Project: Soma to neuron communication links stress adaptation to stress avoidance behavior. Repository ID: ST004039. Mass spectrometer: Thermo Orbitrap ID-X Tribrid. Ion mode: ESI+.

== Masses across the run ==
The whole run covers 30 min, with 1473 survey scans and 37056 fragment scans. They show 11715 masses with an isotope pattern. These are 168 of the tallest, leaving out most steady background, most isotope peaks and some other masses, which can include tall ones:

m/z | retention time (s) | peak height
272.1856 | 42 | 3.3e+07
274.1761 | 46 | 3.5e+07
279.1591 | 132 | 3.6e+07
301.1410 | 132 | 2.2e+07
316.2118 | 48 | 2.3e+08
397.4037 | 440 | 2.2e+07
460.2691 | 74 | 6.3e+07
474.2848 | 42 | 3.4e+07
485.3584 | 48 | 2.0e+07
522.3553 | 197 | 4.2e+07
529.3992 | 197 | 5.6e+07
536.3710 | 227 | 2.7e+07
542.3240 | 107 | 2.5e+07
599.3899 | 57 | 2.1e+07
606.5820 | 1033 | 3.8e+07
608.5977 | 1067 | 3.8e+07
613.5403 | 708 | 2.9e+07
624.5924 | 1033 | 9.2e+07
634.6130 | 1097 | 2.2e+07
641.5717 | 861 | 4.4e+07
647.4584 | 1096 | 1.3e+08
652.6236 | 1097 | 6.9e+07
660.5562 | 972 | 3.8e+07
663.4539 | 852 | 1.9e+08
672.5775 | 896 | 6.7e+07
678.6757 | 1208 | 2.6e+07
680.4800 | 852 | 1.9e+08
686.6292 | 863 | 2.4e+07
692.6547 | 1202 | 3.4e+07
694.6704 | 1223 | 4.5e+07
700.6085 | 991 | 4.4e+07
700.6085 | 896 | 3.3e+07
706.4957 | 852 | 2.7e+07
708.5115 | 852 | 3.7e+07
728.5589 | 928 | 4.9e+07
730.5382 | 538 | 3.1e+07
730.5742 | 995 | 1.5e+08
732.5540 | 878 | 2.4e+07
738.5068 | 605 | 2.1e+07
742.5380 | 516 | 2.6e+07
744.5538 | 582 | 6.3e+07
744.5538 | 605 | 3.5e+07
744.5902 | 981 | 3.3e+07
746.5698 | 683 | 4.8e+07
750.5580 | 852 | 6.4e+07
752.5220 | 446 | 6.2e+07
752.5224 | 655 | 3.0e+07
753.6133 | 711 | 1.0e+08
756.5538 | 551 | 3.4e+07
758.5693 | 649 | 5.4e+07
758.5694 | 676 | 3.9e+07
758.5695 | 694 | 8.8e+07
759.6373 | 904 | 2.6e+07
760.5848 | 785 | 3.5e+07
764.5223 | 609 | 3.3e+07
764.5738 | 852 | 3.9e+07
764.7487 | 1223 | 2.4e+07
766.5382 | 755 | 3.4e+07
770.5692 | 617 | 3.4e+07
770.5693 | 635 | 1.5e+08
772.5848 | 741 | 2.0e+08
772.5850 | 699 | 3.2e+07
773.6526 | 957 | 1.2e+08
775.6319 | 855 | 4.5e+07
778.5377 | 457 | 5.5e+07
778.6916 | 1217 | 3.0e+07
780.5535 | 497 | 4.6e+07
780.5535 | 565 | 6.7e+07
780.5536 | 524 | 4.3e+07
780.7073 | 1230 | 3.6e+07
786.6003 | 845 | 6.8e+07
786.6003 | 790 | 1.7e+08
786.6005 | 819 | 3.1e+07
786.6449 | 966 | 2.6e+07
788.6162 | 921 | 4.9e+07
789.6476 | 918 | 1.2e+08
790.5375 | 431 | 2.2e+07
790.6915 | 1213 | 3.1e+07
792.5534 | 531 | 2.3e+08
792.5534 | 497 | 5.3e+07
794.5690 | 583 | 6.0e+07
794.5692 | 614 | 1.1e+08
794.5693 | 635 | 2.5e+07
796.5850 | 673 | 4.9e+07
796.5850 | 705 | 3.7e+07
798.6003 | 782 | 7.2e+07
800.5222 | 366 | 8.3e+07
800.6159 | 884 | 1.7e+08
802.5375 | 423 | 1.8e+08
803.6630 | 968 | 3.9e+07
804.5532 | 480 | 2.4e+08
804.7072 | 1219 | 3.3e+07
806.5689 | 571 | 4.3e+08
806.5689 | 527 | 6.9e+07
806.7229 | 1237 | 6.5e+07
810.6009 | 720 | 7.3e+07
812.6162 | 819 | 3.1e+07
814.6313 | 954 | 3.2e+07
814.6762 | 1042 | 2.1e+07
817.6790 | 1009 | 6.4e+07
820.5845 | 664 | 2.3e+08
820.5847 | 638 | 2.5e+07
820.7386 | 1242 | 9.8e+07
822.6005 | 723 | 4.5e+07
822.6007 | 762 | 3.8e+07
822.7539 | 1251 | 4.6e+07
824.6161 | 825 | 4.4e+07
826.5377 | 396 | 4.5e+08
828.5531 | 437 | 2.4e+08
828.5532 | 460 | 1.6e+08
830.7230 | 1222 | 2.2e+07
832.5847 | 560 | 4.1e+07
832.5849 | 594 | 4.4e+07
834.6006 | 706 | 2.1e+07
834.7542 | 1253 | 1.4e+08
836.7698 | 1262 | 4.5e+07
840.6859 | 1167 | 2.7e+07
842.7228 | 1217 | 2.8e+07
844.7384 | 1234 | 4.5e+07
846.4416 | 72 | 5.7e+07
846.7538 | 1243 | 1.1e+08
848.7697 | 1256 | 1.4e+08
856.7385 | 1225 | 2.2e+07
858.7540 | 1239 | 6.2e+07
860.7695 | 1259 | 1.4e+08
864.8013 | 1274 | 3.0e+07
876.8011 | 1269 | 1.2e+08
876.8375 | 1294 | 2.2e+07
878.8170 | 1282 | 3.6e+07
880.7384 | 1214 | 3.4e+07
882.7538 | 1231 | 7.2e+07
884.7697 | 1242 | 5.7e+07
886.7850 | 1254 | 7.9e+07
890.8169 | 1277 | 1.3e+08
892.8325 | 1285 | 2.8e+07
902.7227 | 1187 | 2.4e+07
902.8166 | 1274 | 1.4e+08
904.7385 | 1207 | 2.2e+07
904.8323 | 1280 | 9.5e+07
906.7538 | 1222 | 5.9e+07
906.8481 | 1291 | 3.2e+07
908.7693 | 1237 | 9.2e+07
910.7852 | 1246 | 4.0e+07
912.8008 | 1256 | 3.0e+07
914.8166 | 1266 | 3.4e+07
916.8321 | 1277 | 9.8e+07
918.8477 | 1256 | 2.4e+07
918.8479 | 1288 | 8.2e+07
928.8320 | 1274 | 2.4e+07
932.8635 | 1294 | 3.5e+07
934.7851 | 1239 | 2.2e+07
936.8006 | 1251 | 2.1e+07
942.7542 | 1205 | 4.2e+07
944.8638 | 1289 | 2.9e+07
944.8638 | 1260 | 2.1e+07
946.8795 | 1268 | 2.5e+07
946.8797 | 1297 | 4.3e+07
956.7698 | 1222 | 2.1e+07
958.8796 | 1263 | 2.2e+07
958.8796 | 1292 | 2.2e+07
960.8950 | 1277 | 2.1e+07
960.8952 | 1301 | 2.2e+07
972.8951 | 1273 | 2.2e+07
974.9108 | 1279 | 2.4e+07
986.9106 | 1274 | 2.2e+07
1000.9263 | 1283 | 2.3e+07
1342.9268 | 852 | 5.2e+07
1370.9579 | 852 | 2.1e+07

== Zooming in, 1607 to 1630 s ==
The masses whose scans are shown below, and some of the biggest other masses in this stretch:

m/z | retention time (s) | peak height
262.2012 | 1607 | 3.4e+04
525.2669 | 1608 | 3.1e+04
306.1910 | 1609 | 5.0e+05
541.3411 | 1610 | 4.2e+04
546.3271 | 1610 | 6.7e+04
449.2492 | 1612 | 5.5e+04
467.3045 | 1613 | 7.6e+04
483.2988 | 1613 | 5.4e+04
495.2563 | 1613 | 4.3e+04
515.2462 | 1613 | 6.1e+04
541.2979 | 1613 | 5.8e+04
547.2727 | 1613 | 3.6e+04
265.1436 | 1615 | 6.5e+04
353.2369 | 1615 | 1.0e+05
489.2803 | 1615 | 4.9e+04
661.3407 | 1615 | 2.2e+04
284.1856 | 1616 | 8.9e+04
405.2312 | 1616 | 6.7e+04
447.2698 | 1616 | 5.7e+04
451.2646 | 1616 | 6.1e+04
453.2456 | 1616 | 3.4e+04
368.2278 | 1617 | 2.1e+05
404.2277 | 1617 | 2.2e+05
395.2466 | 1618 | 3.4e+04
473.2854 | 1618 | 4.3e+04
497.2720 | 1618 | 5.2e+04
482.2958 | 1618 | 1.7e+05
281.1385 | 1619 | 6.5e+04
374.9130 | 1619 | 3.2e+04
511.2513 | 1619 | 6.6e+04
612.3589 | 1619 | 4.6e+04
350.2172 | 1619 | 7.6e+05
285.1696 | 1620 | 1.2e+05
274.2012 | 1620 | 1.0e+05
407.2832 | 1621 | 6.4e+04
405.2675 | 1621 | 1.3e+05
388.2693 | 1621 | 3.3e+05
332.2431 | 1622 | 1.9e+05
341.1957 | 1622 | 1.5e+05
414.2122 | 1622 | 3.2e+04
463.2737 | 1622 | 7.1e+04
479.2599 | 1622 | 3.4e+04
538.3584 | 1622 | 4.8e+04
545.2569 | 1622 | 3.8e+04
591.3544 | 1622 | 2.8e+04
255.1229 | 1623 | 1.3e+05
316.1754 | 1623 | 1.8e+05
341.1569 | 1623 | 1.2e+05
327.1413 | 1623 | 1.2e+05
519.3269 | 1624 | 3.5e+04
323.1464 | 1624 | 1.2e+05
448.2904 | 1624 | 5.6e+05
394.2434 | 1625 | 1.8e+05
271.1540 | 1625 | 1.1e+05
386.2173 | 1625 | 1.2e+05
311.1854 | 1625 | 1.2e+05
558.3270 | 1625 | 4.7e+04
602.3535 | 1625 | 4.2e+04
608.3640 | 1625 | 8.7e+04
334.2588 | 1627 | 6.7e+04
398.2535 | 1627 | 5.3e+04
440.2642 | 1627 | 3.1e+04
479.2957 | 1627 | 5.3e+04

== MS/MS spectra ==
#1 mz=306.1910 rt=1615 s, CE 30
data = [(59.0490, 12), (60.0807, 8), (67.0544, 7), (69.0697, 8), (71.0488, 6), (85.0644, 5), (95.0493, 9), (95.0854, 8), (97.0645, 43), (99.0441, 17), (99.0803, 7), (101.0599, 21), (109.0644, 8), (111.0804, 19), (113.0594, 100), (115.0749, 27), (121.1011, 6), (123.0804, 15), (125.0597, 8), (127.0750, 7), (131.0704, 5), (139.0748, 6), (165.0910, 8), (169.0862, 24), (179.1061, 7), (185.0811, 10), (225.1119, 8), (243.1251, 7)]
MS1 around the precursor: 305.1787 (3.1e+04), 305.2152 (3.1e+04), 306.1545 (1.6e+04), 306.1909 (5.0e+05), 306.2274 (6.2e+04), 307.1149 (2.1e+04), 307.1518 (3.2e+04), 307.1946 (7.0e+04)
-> Likely formula C14H24O6 ([M+NH4]+, ion C14H28NO6+).
Peak formulas, by exact mass: 59.0490 C3H7O+; 67.0544 C5H7+; 69.0697 C5H9+; 71.0488 C4H7O+; 85.0644 C5H9O+; 95.0493 C6H7O+; 95.0854 C7H11+; 97.0645 C6H9O+; 99.0441 C5H7O2+; 99.0803 C6H11O+; 101.0599 C5H9O2+; 109.0644 C7H9O+; 111.0804 C7H11O+; 113.0594 C6H9O2+; 115.0749 C6H11O2+; 121.1011 C9H13+; 123.0804 C8H11O+; 125.0597 C7H9O2+; 127.0750 C7H11O2+; 131.0704 C6H11O3+; 139.0748 C8H11O2+; 165.0910 C10H13O2+; 179.1061 C11H15O2+; 225.1119 C12H17O4+

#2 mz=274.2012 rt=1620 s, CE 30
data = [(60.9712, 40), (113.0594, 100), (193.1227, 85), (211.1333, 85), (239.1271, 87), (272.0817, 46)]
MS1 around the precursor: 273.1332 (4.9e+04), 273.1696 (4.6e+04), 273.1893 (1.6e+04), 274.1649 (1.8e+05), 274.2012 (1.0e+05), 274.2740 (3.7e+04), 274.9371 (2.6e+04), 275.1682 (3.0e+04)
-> The ion is C14H28NO4+.
Peak formulas, by exact mass: 113.0594 C6H9O2+; 193.1227 C12H17O2+; 211.1333 C12H19O3+

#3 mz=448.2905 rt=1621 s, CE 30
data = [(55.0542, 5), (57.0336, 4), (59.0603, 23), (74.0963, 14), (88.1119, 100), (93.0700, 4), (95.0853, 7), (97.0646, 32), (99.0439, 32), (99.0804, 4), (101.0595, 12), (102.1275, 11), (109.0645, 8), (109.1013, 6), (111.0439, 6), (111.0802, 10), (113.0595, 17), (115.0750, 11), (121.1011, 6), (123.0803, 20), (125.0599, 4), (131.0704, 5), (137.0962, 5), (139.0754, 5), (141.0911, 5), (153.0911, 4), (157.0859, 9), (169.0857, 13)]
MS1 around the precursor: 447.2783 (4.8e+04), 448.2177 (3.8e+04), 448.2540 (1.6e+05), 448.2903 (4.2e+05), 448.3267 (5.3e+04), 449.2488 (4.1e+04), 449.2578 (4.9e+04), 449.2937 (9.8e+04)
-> The ion is C22H42NO8+.
Peak formulas, by exact mass: 55.0542 C4H7+; 57.0336 C3H5O+; 93.0700 C7H9+; 95.0853 C7H11+; 97.0646 C6H9O+; 99.0439 C5H7O2+; 99.0804 C6H11O+; 101.0595 C5H9O2+; 109.0645 C7H9O+; 109.1013 C8H13+; 111.0439 C6H7O2+; 111.0802 C7H11O+; 113.0595 C6H9O2+; 115.0750 C6H11O2+; 121.1011 C9H13+; 123.0803 C8H11O+; 131.0704 C6H11O3+; 137.0962 C9H13O+; 139.0754 C8H11O2+; 141.0911 C8H13O2+; 153.0911 C9H13O2+; 157.0859 C8H13O3+; 169.0857 C9H13O3+

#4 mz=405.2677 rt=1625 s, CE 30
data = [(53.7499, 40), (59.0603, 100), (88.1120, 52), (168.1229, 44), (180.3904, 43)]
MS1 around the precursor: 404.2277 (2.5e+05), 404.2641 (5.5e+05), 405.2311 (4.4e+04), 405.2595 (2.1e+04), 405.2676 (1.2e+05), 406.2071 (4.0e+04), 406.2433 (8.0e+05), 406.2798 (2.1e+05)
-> Best ion formula, uncertain: C20H38NO7+. What was isolated is the M+1 isotope of that ion. The spectrum may be mixed.

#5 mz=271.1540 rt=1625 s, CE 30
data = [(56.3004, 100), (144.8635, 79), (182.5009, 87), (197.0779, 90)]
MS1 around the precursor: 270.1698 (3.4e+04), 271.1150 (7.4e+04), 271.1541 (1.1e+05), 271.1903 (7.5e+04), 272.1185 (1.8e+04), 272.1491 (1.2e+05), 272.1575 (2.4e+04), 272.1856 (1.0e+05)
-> Best ion formula, uncertain: C14H23O5+. This ion alone may not settle the call. Much of the strong signal is not assigned to this ion. The spectrum may be mixed.

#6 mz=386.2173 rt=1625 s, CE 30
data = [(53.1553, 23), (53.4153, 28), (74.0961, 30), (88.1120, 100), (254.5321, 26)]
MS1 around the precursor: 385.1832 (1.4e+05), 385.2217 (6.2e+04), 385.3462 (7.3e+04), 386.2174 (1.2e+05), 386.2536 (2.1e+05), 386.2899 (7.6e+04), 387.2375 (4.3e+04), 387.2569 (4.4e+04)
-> Best ion formula, uncertain: C19H32NO7+. A better scan would help confirm this. The spectrum may be mixed.
Peak formulas, by exact mass: 74.0961 C4H12N+; 88.1120 C5H14N+

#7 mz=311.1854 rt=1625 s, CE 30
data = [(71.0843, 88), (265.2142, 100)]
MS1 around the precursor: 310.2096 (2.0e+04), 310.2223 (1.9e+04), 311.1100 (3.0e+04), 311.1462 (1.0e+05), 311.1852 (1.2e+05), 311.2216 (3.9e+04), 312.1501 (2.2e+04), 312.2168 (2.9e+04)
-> Best ion formula, uncertain: C17H27O5+. A better scan would help confirm this. Much of the strong signal is not assigned to this ion. The spectrum may be mixed.

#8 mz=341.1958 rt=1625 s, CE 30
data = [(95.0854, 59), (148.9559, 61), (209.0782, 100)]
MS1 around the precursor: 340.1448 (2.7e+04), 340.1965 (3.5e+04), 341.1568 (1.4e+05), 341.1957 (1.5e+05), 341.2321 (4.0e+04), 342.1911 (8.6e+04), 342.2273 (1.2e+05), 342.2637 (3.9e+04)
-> Best ion formula, uncertain: C18H29O6+. This ion alone may not settle the call. The spectrum may be mixed.

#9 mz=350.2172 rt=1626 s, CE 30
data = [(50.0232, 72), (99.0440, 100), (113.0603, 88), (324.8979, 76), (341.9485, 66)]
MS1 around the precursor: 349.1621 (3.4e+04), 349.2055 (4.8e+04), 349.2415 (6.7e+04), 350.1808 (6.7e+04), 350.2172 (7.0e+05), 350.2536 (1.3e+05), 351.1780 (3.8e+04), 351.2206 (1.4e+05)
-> Best ion formula, uncertain: C16H32NO7+. A better scan would help confirm this.
Peak formulas, by exact mass: 99.0440 C5H7O2+; 113.0603 C6H9O2+

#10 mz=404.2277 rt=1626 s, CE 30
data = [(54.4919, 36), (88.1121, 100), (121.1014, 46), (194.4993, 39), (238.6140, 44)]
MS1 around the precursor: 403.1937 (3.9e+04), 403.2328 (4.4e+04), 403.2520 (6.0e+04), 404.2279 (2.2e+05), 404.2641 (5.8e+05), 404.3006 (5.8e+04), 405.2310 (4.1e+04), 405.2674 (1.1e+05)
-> Best ion formula, uncertain: C19H34NO8+. This ion alone may not settle the call. The spectrum may be mixed.
Peak formulas, by exact mass: 88.1121 C5H14N+; 121.1014 C9H13+

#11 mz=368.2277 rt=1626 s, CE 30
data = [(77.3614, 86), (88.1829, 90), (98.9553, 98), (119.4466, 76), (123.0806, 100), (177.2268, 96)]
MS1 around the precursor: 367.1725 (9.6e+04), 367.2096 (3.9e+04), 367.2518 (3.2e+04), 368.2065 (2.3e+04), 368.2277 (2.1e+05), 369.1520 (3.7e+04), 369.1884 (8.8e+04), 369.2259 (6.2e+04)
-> Best ion formula, uncertain: C16H34NO8+. This ion alone may not settle the call. Much of the strong signal is not assigned to this ion.

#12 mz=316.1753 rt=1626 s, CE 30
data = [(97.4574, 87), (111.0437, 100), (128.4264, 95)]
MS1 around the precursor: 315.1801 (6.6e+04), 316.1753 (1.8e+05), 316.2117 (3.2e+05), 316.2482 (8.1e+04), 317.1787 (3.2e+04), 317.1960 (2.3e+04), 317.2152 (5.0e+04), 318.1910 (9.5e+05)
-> Best ion formula, uncertain: C15H26NO6+. A better scan would help confirm this. Much of the strong signal is not assigned to this ion. The spectrum may be mixed.

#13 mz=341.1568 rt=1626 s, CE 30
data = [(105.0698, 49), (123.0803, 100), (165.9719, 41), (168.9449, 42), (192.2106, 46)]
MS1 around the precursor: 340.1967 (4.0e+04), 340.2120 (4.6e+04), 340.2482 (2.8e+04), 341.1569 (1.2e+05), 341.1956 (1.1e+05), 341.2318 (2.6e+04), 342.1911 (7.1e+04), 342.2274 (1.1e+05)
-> Best ion formula, uncertain: C15H26NaO7+. This ion alone may not settle the call. The spectrum may be mixed.
Peak formulas, by exact mass: 105.0698 C8H9+; 123.0803 C8H11O+

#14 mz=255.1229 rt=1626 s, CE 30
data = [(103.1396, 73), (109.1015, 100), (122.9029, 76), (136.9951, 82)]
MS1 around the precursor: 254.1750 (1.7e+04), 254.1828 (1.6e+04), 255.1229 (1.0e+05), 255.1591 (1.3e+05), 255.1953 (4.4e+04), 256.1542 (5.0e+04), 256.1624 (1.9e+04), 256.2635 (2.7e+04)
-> Best ion formula, uncertain: C13H19O5+. This ion alone may not settle the call. Much of the strong signal is not assigned to this ion. The spectrum may be mixed.

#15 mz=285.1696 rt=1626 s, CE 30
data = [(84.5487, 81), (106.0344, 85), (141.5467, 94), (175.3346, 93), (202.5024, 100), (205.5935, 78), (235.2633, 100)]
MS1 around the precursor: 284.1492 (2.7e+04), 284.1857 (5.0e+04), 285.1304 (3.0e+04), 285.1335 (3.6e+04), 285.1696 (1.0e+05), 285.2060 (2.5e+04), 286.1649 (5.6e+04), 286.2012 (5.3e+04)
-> Best ion formula, uncertain: C15H25O5+. This ion alone may not settle the call. Much of the strong signal is not assigned to this ion. The spectrum may be mixed.

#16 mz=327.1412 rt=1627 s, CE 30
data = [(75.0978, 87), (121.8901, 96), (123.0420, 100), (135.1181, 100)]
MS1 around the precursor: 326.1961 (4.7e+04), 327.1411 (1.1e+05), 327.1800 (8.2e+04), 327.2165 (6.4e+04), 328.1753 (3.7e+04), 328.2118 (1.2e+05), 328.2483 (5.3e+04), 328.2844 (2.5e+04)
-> Best ion formula, uncertain: C14H24NaO7+. This ion alone may not settle the call. The spectrum may be mixed.

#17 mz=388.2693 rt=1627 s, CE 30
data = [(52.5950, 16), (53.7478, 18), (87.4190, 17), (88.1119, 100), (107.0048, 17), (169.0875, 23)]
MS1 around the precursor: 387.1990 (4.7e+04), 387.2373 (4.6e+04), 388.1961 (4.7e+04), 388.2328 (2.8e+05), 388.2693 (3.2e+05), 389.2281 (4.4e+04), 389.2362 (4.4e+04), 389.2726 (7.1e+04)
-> Best ion formula, uncertain: C20H38NO6+. A better scan would help confirm this. The spectrum may be mixed.
Peak formulas, by exact mass: 88.1119 C5H14N+; 169.0875 C12H11N+•

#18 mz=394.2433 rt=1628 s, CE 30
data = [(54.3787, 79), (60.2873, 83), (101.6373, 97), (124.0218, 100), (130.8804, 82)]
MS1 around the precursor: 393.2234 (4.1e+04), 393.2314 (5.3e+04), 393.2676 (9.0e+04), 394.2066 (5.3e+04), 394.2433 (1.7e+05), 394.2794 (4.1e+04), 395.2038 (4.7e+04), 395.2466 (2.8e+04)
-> Best ion formula, uncertain: C18H36NO8+. This ion alone may not settle the call. Much of the strong signal is not assigned to this ion.

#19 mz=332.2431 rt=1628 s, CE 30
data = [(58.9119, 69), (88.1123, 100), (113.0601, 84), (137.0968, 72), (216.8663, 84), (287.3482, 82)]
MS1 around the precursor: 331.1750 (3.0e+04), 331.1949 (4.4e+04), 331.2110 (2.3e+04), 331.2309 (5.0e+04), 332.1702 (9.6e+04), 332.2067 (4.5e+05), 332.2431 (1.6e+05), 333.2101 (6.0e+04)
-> Best ion formula, uncertain: C17H34NO5+. A better scan would help confirm this. The spectrum may be mixed.
Peak formulas, by exact mass: 88.1123 C5H14N+; 113.0601 C6H9O2+; 137.0968 C9H13O+

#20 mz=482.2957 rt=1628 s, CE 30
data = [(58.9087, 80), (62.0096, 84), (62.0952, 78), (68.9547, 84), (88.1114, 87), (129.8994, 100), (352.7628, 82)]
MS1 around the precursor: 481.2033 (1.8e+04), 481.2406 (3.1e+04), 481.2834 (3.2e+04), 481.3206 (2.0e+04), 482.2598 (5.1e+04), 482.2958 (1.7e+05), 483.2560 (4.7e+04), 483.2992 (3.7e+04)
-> Best ion formula, uncertain: C22H44NO10+. This ion alone may not settle the call. Much of the strong signal is not assigned to this ion.

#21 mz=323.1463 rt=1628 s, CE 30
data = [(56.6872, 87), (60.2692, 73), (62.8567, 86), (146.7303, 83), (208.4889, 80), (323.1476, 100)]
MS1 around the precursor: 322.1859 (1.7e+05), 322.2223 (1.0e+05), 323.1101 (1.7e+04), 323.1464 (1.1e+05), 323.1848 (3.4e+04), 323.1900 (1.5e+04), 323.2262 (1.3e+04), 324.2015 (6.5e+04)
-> The ion is C15H24NaO6+. This ion alone may not settle the call. Much of the strong signal is not assigned to this ion.

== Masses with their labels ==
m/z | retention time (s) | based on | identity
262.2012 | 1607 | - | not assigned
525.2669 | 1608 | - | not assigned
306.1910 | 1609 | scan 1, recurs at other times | probably C14H24O6 [M+NH4]+ (perhaps background, or a peak's tail)
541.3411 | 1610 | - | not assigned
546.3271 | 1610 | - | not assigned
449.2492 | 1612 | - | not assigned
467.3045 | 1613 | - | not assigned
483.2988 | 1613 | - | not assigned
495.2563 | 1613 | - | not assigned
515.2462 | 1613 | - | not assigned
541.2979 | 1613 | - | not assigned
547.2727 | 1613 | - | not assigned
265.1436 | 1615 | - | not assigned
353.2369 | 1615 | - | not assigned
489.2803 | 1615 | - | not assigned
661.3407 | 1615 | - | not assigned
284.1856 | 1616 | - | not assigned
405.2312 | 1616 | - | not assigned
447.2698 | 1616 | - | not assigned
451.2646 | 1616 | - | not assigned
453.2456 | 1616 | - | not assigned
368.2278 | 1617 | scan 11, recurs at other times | tentatively C16H34NO8+ (the spectrum may be mixed) (perhaps background, or a peak's tail)
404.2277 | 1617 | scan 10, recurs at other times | tentatively C19H34NO8+ (the spectrum may be mixed) (perhaps background, or a peak's tail)
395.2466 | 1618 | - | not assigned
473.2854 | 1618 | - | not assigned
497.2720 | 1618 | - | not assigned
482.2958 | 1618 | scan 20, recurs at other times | tentatively C22H44NO10+ (the spectrum may be mixed) (perhaps background, or a peak's tail)
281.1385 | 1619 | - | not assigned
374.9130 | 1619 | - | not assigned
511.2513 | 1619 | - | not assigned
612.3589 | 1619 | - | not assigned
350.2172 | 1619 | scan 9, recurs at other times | tentatively C16H32NO7+ (perhaps background, or a peak's tail)
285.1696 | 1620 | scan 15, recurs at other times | tentatively C15H25O5+ (the spectrum may be mixed) (perhaps background, or a peak's tail)
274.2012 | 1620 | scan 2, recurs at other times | C14H28NO4+ (perhaps background, or a peak's tail)
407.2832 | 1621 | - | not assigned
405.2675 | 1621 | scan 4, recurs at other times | perhaps an isotope peak of C20H38NO7+ (perhaps background, or a peak's tail)
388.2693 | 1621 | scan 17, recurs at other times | tentatively C20H38NO6+ (the spectrum may be mixed) (perhaps background, or a peak's tail)
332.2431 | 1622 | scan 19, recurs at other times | tentatively C17H34NO5+ (the spectrum may be mixed) (perhaps background, or a peak's tail)
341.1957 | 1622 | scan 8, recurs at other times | tentatively C18H29O6+ (the spectrum may be mixed) (perhaps background, or a peak's tail)
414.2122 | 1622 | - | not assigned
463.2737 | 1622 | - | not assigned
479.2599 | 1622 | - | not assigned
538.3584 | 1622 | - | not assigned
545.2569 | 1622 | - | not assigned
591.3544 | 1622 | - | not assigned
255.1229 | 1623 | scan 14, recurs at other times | tentatively C13H19O5+ (the spectrum may be mixed) (perhaps background, or a peak's tail)
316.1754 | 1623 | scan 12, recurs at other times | tentatively C15H26NO6+ (the spectrum may be mixed) (perhaps background, or a peak's tail)
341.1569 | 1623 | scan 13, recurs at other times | tentatively C15H26NaO7+ (the spectrum may be mixed) (perhaps background, or a peak's tail)
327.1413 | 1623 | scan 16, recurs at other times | tentatively C14H24NaO7+ (the spectrum may be mixed) (perhaps background, or a peak's tail)
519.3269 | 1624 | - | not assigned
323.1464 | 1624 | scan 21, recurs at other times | probably C15H24NaO6+ (the spectrum may be mixed) (perhaps background, or a peak's tail)
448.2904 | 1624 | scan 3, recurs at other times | C22H42NO8+ (perhaps background, or a peak's tail)
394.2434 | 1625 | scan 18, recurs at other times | tentatively C18H36NO8+ (the spectrum may be mixed) (perhaps background, or a peak's tail)
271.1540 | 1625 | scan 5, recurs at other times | tentatively C14H23O5+ (the spectrum may be mixed) (perhaps background, or a peak's tail)
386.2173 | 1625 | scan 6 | tentatively C19H32NO7+ (the spectrum may be mixed)
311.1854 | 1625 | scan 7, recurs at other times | tentatively C17H27O5+ (the spectrum may be mixed) (perhaps background, or a peak's tail)
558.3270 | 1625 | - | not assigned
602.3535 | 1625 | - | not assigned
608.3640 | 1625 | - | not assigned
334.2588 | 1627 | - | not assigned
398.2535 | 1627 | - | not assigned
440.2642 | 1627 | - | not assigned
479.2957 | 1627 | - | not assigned